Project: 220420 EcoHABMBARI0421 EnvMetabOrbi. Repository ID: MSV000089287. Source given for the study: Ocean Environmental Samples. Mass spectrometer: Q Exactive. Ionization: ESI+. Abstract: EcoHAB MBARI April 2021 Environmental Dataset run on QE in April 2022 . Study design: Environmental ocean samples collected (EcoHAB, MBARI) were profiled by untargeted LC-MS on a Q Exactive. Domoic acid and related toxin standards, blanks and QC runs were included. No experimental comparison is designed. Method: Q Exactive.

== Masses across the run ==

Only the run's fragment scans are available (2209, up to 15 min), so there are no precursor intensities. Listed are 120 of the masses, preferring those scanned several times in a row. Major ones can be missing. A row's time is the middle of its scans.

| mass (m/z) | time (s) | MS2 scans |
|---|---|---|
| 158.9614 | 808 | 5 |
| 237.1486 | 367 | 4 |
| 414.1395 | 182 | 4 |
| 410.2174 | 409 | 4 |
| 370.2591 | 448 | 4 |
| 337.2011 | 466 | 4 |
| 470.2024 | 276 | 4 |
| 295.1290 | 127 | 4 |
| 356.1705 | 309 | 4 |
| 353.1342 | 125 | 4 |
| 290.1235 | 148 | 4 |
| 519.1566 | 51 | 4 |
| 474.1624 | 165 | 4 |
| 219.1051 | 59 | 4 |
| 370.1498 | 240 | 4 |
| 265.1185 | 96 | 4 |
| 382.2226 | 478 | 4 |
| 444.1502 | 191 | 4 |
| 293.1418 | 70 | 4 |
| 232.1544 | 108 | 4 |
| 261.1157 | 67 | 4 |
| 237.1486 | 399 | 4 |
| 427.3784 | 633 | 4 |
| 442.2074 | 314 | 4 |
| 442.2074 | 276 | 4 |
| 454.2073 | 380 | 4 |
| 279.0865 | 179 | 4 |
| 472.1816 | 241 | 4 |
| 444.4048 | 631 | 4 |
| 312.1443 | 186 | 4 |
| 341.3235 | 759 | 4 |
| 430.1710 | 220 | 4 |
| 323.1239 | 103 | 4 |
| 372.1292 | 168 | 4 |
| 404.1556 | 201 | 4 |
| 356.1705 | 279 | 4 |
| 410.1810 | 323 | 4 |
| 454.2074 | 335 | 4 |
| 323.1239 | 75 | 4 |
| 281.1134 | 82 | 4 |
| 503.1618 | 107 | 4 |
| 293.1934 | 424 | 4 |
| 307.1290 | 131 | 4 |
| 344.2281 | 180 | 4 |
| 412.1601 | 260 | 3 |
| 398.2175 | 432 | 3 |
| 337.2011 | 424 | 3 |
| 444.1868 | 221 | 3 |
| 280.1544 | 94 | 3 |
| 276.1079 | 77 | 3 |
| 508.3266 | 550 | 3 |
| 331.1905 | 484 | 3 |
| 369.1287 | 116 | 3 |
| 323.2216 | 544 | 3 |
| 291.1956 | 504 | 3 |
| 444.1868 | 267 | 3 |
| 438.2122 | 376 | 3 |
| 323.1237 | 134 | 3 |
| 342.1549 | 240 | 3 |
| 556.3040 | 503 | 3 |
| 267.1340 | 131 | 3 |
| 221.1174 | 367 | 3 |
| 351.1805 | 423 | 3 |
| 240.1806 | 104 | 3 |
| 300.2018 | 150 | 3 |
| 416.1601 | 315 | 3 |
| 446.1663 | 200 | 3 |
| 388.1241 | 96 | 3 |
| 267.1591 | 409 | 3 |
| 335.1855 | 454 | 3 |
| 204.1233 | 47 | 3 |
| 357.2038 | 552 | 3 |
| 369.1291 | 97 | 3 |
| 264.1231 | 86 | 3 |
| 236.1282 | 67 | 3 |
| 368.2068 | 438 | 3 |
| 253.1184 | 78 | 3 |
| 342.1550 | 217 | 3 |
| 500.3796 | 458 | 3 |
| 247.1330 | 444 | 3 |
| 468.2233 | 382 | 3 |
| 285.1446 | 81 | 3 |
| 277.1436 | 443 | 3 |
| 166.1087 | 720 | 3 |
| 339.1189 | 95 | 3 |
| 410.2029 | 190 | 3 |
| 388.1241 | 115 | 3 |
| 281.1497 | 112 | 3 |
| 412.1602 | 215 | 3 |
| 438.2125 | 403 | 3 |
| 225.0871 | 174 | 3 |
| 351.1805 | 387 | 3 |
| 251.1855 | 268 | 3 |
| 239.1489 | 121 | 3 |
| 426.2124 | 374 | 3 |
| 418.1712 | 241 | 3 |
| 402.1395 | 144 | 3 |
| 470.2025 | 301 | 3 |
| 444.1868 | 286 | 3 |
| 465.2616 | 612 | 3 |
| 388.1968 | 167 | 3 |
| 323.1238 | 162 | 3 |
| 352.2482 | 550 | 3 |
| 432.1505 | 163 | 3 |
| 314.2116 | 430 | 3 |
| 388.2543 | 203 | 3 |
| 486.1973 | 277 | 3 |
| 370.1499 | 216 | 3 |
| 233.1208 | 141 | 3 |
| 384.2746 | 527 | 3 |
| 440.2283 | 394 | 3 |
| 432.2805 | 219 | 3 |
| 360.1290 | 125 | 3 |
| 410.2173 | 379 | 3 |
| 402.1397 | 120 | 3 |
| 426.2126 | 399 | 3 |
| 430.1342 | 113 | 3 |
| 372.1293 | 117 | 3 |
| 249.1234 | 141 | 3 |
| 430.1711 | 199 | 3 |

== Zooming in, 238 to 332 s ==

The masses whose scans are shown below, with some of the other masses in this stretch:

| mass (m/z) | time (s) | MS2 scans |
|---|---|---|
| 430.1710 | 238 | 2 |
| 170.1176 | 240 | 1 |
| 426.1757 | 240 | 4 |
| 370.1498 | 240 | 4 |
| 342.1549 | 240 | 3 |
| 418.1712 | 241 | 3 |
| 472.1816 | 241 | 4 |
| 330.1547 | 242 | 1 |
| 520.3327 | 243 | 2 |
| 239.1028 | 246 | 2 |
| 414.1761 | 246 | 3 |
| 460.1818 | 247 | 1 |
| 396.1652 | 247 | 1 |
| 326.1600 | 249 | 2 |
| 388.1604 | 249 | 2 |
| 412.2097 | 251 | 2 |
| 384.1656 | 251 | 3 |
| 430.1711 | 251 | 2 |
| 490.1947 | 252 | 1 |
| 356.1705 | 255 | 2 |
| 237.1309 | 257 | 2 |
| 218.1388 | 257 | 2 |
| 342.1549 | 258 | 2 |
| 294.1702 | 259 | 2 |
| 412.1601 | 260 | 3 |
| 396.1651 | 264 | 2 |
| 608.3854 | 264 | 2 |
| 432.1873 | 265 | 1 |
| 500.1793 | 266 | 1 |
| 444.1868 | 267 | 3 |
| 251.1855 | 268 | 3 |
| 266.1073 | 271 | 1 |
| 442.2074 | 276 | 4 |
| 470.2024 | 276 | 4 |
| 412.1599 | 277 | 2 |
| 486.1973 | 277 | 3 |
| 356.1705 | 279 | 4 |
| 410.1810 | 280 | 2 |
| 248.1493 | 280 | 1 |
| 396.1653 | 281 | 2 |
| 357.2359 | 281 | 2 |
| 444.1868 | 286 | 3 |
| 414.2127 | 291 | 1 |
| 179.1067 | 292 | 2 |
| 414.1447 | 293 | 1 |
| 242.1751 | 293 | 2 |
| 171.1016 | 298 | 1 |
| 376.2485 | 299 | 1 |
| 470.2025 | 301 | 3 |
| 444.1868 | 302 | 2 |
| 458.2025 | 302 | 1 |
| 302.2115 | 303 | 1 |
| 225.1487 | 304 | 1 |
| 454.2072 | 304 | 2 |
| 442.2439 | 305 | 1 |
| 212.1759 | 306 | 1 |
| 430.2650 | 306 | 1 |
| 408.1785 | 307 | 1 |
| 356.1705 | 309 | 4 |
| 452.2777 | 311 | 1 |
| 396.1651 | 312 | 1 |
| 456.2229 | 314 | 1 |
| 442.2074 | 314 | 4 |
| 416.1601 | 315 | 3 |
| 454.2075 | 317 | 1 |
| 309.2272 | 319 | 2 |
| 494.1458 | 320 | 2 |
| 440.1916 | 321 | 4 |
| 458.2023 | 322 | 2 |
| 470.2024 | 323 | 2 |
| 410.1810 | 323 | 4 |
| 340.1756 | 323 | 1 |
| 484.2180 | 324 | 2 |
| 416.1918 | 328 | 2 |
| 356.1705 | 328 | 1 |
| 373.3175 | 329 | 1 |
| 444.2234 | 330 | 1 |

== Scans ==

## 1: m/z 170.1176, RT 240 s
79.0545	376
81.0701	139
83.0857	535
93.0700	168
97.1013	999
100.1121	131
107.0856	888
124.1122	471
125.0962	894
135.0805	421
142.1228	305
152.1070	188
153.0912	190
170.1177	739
The ion is C9H16NO2+. Estimated probability 1.00.
Fragment ions: 79.0545 C6H7+ (loss of C3H9NO2); 81.0701 C6H9+ (loss of C3H7NO2); 83.0857 C6H11+ (loss of C3H5NO2); 93.0700 C7H9+ (loss of C2H7NO2); 97.1013 C7H13+ (loss of C2H3NO2); 100.1121 C6H14N+ (loss of C3H2O2); 107.0856 C8H11+ (loss of CH5NO2); 124.1122 C8H14N+ (loss of CH2O2); 125.0962 C8H13O+ (loss of CH3NO); 135.0805 C9H11O+ (loss of H2O + NH3); 142.1228 C8H16NO+ (loss of CO); 152.1070 C9H14NO+ (loss of H2O); 153.0912 C9H13O2+ (loss of NH3); 170.1177 C9H16NO2+ precursor
Chance of each structure for C9H17NO3 [M+H-H2O]+: 9-amino-9-oxononanoic acid, NC(=O)CCCCCCCC(=O)O, p=0.10; not listed, p=0.90

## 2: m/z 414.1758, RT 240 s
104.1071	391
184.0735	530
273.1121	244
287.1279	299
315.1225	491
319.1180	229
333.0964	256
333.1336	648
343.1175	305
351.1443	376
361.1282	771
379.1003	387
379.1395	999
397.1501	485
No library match. Ranked ion formulas (unconfirmed): C19H28NO9+, score 0.90. If C19H28NO9+: fragments: 397.1501 C19H25O9+, 379.1395 C19H23O8+, 361.1282 C19H21O7+, 351.1443 C18H23O7+, 343.1175 C19H19O6+, 333.1336 C18H21O6+, 333.0964 C17H17O7+, 319.1180 C17H19O6+, 315.1225 C18H19O5+, 287.1279 C17H19O4+, 273.1121 C16H17O4+. Losses from the precursor: NH3 to 397.1501, H2O + NH3 to 379.1395.

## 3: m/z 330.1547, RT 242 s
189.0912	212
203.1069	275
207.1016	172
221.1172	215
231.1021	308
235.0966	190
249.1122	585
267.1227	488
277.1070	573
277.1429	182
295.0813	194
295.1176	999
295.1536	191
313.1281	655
C15H24NO7+; most likely C15H20O7 as [M+NH4]+. No structure assigned. Estimated probability 1.00.
Fragment ions: 189.0912 C12H13O2+; 203.1069 C13H15O2+; 207.1016 C12H15O3+; 221.1172 C13H17O3+; 231.1021 C14H15O3+; 235.0966 C13H15O4+; 249.1122 C14H17O4+; 267.1227 C14H19O5+ (loss of CH5NO2); 277.1070 C15H17O5+ (loss of 2 H2O + NH3); 295.1176 C15H19O6+ (loss of H2O + NH3); 313.1281 C15H21O7+ (loss of NH3)

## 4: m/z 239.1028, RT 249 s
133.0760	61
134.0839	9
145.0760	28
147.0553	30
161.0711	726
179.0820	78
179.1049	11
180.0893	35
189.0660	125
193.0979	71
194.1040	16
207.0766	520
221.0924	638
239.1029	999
C11H15N2O4+; most likely C11H14N2O4 as [M+H]+. No structure assigned. Estimated probability 0.99.
Fragment ions: 133.0760 C8H9N2+; 147.0553 C8H7N2O+ (loss of C3H8O3); 161.0711 C9H9N2O+ (loss of C2H6O3); 179.0820 C9H11N2O2+ (loss of C2H4O2); 189.0660 C10H9N2O2+; 193.0979 C10H13N2O2+ (loss of CH2O2); 207.0766 C10H11N2O3+ (loss of CH4O); 221.0924 C11H13N2O3+ (loss of H2O); 239.1029 C11H15N2O4+ precursor
Chance of each structure for C11H14N2O4 [M+H]+: 3-[5-(3-methoxy-3-oxopropyl)pyrazin-2-yl]propanoic acid, COC(=O)CCc1cnc(CCC(=O)O)cn1, p=0.18; not listed, p=0.82

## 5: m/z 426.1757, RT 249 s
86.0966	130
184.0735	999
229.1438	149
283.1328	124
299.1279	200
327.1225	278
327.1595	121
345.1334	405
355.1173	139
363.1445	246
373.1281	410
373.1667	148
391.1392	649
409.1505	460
The ion is best explained as C20H28NO9+.
Fragment ions: 86.0966 C5H12N+; 229.1438 C12H21O4+; 283.1328 C18H19O3+; 299.1279 C18H19O4+; 327.1225 C19H19O5+; 345.1334 C19H21O6+; 355.1173 C20H19O6+; 363.1445 C19H23O7+ (loss of CH5NO2); 373.1281 C20H21O7+ (loss of 2 H2O + NH3); 391.1392 C20H23O8+ (loss of H2O + NH3); 409.1505 C20H25O9+ (loss of NH3)

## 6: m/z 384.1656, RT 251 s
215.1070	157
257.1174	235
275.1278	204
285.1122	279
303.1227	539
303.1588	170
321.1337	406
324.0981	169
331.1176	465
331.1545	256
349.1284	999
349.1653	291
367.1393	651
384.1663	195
C18H26NO8+; most likely C18H22O8 as [M+NH4]+. No structure assigned. Estimated probability 0.97.
Fragment ions: 215.1070 C14H15O2+; 257.1174 C16H17O3+; 275.1278 C16H19O4+; 285.1122 C17H17O4+; 303.1227 C17H19O5+; 321.1337 C17H21O6+ (loss of CH5NO2); 331.1176 C18H19O6+ (loss of 2 H2O + NH3); 349.1284 C18H21O7+ (loss of H2O + NH3); 367.1393 C18H23O8+ (loss of NH3); 384.1663 C18H26NO8+ precursor

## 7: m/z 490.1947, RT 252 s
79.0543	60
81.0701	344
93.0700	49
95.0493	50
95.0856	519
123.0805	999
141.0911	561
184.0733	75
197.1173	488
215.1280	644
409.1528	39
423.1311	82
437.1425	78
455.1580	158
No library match. No formula scored well. Losses from the precursor: H2O + NH3 to 455.1580. Fragments with one fitting formula: 141.0911 C8H13O2+, 123.0805 C8H11O+, 95.0856 C7H11+, 95.0493 C6H7O+, 81.0701 C6H9+, 79.0543 C6H7+.

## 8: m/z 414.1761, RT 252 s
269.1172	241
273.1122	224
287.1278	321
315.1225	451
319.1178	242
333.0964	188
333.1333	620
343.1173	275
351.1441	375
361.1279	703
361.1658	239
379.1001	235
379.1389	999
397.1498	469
The ion is C19H28NO9+. Estimated probability 1.00.
Fragment ions: 269.1172 C17H17O3+; 273.1122 C16H17O4+; 287.1278 C17H19O4+; 315.1225 C18H19O5+; 319.1178 C17H19O6+; 333.0964 C17H17O7+; 333.1333 C18H21O6+; 343.1173 C19H19O6+; 351.1441 C18H23O7+ (loss of CH5NO2); 361.1279 C19H21O7+ (loss of 2 H2O + NH3); 379.1389 C19H23O8+ (loss of H2O + NH3); 397.1498 C19H25O9+ (loss of NH3)

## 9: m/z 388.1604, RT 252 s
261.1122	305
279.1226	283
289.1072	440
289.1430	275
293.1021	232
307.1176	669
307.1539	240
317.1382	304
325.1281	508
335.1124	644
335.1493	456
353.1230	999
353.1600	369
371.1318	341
C17H26NO9+; most likely C17H22O9 as [M+NH4]+. No structure assigned. Estimated probability 0.98. Class: Prenol lipids.
Fragment ions: 261.1122 C15H17O4+; 279.1226 C15H19O5+; 289.1072 C16H17O5+; 293.1021 C15H17O6+; 307.1176 C16H19O6+; 325.1281 C16H21O7+ (loss of CH5NO2); 335.1124 C17H19O7+ (loss of 2 H2O + NH3); 353.1230 C17H21O8+ (loss of H2O + NH3)

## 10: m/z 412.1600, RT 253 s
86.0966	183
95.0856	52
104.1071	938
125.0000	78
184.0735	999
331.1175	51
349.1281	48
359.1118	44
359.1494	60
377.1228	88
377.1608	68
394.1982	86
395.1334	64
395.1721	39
Formula only (level 4): ion C19H26NO9+; adduct uncertain.
Fragment ions: 86.0966 C5H12N+; 95.0856 C7H11+; 104.1071 C5H14NO+; 331.1175 C18H19O6+; 349.1281 C18H21O7+ (loss of CH5NO2); 377.1228 C19H21O8+ (loss of H2O + NH3); 395.1334 C19H23O9+ (loss of NH3)

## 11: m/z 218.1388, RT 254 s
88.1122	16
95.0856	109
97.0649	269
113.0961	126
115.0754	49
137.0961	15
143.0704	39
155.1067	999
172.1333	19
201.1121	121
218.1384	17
The ion is C10H20NO4+. Estimated probability 1.00.
Fragment ions: 95.0856 C7H11+; 97.0649 C6H9O+; 113.0961 C7H13O+; 115.0754 C6H11O2+; 155.1067 C9H15O2+ (loss of CH5NO2); 201.1121 C10H17O4+ (loss of NH3); 218.1384 C10H20NO4+ precursor

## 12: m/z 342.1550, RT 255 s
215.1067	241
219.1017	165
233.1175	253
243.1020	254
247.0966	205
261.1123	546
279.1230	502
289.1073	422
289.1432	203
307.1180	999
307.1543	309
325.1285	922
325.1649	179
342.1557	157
The ion is C16H24NO7+. Estimated probability 1.00.
Fragment ions: 215.1067 C14H15O2+; 219.1017 C13H15O3+; 233.1175 C14H17O3+; 243.1020 C15H15O3+; 247.0966 C14H15O4+; 261.1123 C15H17O4+; 279.1230 C15H19O5+ (loss of CH5NO2); 289.1073 C16H17O5+ (loss of 2 H2O + NH3); 307.1180 C16H19O6+ (loss of H2O + NH3); 325.1285 C16H21O7+ (loss of NH3); 342.1557 C16H24NO7+ precursor

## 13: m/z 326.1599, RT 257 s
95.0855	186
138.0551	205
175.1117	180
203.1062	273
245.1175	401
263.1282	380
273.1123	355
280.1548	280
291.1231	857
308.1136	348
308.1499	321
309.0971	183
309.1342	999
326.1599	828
The ion is C16H24NO6+. Estimated probability 1.00.
Fragment ions: 95.0855 C7H11+; 175.1117 C12H15O+; 203.1062 C13H15O2+; 245.1175 C15H17O3+; 263.1282 C15H19O4+ (loss of CH5NO2); 273.1123 C16H17O4+ (loss of 2 H2O + NH3); 280.1548 C15H22NO4+ (loss of CH2O2); 291.1231 C16H19O5+ (loss of H2O + NH3); 308.1499 C16H22NO5+ (loss of H2O); 309.1342 C16H21O6+ (loss of NH3); 326.1599 C16H24NO6+ precursor

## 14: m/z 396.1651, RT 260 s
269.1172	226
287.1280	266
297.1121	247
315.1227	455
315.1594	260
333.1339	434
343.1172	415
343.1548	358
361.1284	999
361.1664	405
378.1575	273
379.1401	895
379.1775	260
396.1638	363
The ion is C19H26NO8+. Estimated probability 0.99.
Fragment ions: 269.1172 C17H17O3+; 287.1280 C17H19O4+; 297.1121 C18H17O4+; 315.1227 C18H19O5+; 333.1339 C18H21O6+ (loss of CH5NO2); 343.1172 C19H19O6+ (loss of 2 H2O + NH3); 361.1284 C19H21O7+ (loss of H2O + NH3); 379.1401 C19H23O8+ (loss of NH3); 396.1638 C19H26NO8+ precursor

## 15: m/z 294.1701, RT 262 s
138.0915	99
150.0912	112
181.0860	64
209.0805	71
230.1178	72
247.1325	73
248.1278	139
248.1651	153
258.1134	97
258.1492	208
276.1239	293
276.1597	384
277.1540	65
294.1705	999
The ion is C16H24NO4+. Estimated probability 1.00.
Fragment ions: 138.0915 C8H12NO+; 150.0912 C9H12NO+; 181.0860 C10H13O3+; 209.0805 C11H13O4+ (loss of C5H11N); 230.1178 C14H16NO2+; 247.1325 C15H19O3+ (loss of CH5NO); 248.1278 C14H18NO3+ (loss of C2H6O); 248.1651 C15H22NO2+ (loss of CH2O2); 258.1492 C16H20NO2+ (loss of 2 H2O); 276.1597 C16H22NO3+ (loss of H2O); 294.1705 C16H24NO4+ precursor

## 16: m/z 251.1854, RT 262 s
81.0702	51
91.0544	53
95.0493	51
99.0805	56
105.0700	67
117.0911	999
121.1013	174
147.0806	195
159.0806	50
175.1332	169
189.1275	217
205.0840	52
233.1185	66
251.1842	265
C12H27O5+; most likely C12H26O5 as [M+H]+. No structure assigned. Estimated probability 0.98. Class: Organooxygen compounds.
Fragment ions: 81.0702 C6H9+; 91.0544 C7H7+; 95.0493 C6H7O+; 99.0805 C6H11O+; 105.0700 C8H9+; 117.0911 C6H13O2+; 121.1013 C9H13+; 175.1332 C9H19O3+ (loss of C3H8O2); 251.1842 C12H27O5+ precursor

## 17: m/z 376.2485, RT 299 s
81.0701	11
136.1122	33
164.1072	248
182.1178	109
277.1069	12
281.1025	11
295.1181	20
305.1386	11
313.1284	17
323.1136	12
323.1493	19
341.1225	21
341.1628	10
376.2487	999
C22H34NO4+; most likely C22H33NO4 as [M+H]+. No structure assigned. Estimated probability 0.77.
Fragment ions: 81.0701 C6H9+; 136.1122 C9H14N+; 164.1072 C10H14NO+; 182.1178 C10H16NO2+; 376.2487 C22H34NO4+ precursor

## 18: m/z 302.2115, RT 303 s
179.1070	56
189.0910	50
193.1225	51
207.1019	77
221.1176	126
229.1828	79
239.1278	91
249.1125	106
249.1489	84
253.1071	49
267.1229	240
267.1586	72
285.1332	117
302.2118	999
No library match. No formula scored well.

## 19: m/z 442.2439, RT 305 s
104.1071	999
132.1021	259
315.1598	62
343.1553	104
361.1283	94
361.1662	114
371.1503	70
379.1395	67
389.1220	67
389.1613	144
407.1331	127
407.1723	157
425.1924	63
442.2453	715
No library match. Ranked ion formulas (unconfirmed): C22H36NO8+, score 0.40. Fragments with one fitting formula: 132.1021 C6H14NO2+, 104.1071 C5H14NO+.

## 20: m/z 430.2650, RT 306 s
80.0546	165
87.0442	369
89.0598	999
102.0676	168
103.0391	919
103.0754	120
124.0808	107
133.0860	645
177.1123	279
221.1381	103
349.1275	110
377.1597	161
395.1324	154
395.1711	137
C18H40NO10+; most likely C18H36O10 as [M+NH4]+. No structure assigned. Estimated probability 0.81.
Fragment ions: 87.0442 C4H7O2+; 89.0598 C4H9O2+; 103.0391 C4H7O3+; 103.0754 C5H11O2+; 133.0860 C6H13O3+; 177.1123 C8H17O4+; 221.1381 C10H21O5+
Chance of each structure for C18H36O10 [M+NH4]+: CCOC(=O)COCCOCCOCCOCCOCCOCCOCCO, p=0.06; COC(=O)CCOCCOCCOCCOCCOCCOCCOCCO, p=0.06; not listed, p=0.88

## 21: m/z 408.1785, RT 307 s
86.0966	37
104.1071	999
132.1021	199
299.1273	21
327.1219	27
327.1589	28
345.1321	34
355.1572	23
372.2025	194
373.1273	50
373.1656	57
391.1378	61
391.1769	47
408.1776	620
Best ion formula, uncertain: C22H27NNaO5+. Another ion of the same compound would help confirm this. Estimated probability 0.87.
Fragment ions: 104.1071 C5H14NO+; 132.1021 C6H14NO2+; 408.1776 C22H27NNaO5+ precursor

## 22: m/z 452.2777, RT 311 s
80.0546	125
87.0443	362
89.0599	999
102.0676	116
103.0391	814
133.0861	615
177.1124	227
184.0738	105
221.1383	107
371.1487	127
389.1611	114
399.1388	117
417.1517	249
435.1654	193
Best ion formula, uncertain: C21H43NO7P+. This spectrum alone may not be enough to confirm it. Estimated probability 0.53.
Fragment ions: 87.0443 C4H7O2+; 89.0599 C4H9O2+; 103.0391 C4H7O3+; 133.0861 C6H13O3+; 177.1124 C8H17O4+; 184.0738 C5H15NO4P+

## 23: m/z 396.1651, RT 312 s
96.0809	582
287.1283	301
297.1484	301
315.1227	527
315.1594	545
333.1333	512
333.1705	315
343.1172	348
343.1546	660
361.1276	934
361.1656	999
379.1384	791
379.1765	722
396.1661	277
The ion is C19H26NO8+. Estimated probability 0.99.
Fragment ions: 287.1283 C17H19O4+; 315.1227 C18H19O5+; 333.1333 C18H21O6+ (loss of CH5NO2); 343.1172 C19H19O6+ (loss of 2 H2O + NH3); 361.1276 C19H21O7+ (loss of H2O + NH3); 379.1384 C19H23O8+ (loss of NH3); 396.1661 C19H26NO8+ precursor

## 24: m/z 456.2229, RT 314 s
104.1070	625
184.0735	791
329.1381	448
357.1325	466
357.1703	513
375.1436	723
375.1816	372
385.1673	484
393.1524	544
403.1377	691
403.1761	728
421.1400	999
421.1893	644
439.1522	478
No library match. No formula scored well. Fragments with one fitting formula: 104.1070 C5H14NO+.

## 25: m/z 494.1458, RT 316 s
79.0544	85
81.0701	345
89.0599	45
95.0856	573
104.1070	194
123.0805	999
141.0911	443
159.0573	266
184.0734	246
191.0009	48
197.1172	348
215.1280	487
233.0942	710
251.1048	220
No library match. No formula scored well. Fragments with one fitting formula: 141.0911 C8H13O2+, 123.0805 C8H11O+, 104.1070 C5H14NO+, 95.0856 C7H11+, 81.0701 C6H9+, 79.0544 C6H7+.

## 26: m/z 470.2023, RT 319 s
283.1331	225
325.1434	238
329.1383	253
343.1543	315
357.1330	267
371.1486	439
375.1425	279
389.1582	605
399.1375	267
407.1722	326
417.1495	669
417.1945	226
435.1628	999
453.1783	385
C22H32NO10+; most likely C22H28O10 as [M+NH4]+. No structure assigned.

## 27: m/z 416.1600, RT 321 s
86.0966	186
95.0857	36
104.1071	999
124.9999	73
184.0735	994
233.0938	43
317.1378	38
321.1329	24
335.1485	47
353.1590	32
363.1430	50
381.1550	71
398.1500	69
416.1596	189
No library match. Ranked ion formulas (unconfirmed): C20H28NNaO5P+, score 0.16. Fragments with one fitting formula: 104.1071 C5H14NO+, 86.0966 C5H12N+.

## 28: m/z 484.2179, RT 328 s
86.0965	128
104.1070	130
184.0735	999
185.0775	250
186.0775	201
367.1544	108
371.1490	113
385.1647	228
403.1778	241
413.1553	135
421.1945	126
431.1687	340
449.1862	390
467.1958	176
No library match. No formula scored well. Fragments with one fitting formula: 104.1070 C5H14NO+, 86.0965 C5H12N+.

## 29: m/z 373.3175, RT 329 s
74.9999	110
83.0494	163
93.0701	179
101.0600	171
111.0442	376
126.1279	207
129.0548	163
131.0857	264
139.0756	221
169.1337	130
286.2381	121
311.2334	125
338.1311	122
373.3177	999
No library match. Ranked ion formulas (unconfirmed): C19H41N4O3+, score 0.21. Fragments with one fitting formula: 169.1337 C9H17N2O+, 139.0756 C8H11O2+, 131.0857 C10H11+, 129.0548 C6H9O3+, 126.1279 C8H16N+, 111.0442 C6H7O2+, 101.0600 C5H9O2+, 93.0701 C7H9+, 83.0494 C5H7O+.

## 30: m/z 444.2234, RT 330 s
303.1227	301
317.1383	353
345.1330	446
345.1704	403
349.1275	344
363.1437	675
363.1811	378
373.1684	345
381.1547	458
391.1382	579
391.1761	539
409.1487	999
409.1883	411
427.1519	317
C21H34NO9+; most likely C21H30O9 as [M+NH4]+. No structure assigned. Estimated probability 0.88.
Fragment ions: 317.1383 C18H21O5+; 345.1330 C19H21O6+; 345.1704 C20H25O5+; 349.1275 C18H21O7+; 363.1437 C19H23O7+; 363.1811 C20H27O6+; 381.1547 C19H25O8+; 391.1761 C21H27O7+ (loss of 2 H2O + NH3)

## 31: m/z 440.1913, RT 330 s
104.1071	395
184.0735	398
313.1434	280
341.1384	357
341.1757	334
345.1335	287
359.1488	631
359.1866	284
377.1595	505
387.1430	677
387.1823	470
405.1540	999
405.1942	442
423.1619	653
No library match. No formula scored well. Losses from the precursor: H2O + NH3 to 405.1540. Fragments with one fitting formula: 104.1071 C5H14NO+.

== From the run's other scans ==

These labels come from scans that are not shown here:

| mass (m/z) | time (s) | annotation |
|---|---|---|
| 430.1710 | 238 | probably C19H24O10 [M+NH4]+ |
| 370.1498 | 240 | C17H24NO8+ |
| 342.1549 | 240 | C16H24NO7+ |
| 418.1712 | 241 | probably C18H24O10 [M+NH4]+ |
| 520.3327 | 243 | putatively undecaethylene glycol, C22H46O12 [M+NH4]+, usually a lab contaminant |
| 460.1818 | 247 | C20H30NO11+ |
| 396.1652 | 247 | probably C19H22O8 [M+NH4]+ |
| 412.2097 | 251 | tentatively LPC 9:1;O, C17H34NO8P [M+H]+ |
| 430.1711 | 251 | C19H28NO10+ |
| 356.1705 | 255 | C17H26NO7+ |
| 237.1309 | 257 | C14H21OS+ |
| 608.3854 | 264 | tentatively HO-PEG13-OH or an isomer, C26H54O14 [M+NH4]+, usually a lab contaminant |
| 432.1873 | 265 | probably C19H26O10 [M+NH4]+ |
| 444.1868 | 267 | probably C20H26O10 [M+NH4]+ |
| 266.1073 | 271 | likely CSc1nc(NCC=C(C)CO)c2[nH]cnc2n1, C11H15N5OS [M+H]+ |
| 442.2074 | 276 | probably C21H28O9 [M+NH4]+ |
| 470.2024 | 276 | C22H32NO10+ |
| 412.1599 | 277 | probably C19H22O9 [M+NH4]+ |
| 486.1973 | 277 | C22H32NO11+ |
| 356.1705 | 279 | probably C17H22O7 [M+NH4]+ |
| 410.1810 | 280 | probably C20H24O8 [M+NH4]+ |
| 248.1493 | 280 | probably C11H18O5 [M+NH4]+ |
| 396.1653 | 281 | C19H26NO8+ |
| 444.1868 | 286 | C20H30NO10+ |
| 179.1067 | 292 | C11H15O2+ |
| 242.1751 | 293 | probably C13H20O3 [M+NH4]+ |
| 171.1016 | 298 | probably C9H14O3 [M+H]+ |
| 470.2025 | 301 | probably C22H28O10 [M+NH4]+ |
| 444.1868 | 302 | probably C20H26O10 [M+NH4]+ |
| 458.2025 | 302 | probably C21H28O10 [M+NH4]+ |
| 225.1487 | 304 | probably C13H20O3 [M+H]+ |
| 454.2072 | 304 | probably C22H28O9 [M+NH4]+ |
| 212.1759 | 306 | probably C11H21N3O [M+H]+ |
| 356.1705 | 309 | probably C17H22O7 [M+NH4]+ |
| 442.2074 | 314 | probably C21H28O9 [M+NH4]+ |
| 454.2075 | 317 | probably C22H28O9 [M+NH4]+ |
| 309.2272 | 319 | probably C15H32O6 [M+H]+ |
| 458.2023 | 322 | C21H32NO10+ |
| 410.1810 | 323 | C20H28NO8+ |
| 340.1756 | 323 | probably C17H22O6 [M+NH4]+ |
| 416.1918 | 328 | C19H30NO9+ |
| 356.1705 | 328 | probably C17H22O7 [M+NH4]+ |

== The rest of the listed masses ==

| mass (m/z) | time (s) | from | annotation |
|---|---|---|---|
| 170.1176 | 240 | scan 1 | C9H16NO2+ |
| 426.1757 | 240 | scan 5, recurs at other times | C20H28NO9+ (perhaps background, or a peak's tail) |
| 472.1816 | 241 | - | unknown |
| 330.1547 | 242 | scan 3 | probably C15H20O7 [M+NH4]+ |
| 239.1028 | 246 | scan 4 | probably C11H14N2O4 [M+H]+ |
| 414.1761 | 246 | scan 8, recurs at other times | C19H28NO9+ (perhaps background, or a peak's tail) |
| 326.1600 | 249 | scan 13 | C16H24NO6+ |
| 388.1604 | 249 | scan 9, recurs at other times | probably C17H22O9 [M+NH4]+ (perhaps background, or a peak's tail) |
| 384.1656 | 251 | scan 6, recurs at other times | probably C18H22O8 [M+NH4]+ (perhaps background, or a peak's tail) |
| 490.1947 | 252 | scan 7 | unknown |
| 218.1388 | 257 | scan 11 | C10H20NO4+ |
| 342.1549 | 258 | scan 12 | C16H24NO7+ |
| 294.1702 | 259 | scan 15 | C16H24NO4+ |
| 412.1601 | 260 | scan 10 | C19H26NO9+ |
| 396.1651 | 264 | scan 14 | C19H26NO8+ |
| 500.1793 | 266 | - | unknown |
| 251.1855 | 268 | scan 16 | probably C12H26O5 [M+H]+ |
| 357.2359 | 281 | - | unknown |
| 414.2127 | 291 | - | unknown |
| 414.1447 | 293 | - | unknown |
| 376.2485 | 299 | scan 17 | probably C22H33NO4 [M+H]+ |
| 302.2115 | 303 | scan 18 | unknown |
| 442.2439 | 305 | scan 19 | unknown |
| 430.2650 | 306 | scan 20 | probably C18H36O10 [M+NH4]+ |
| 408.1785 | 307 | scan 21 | tentatively C22H27NNaO5+ |
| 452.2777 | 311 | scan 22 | tentatively C21H43NO7P+ |
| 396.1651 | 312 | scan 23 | C19H26NO8+ |
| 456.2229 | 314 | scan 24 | unknown |
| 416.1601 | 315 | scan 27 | unknown |
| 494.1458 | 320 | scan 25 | unknown |
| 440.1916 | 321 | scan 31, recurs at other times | unknown (perhaps background, or a peak's tail) |
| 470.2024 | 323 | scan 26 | probably C22H28O10 [M+NH4]+ |
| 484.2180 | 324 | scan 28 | unknown |
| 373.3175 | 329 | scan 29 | unknown |
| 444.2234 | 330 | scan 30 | probably C21H30O9 [M+NH4]+ |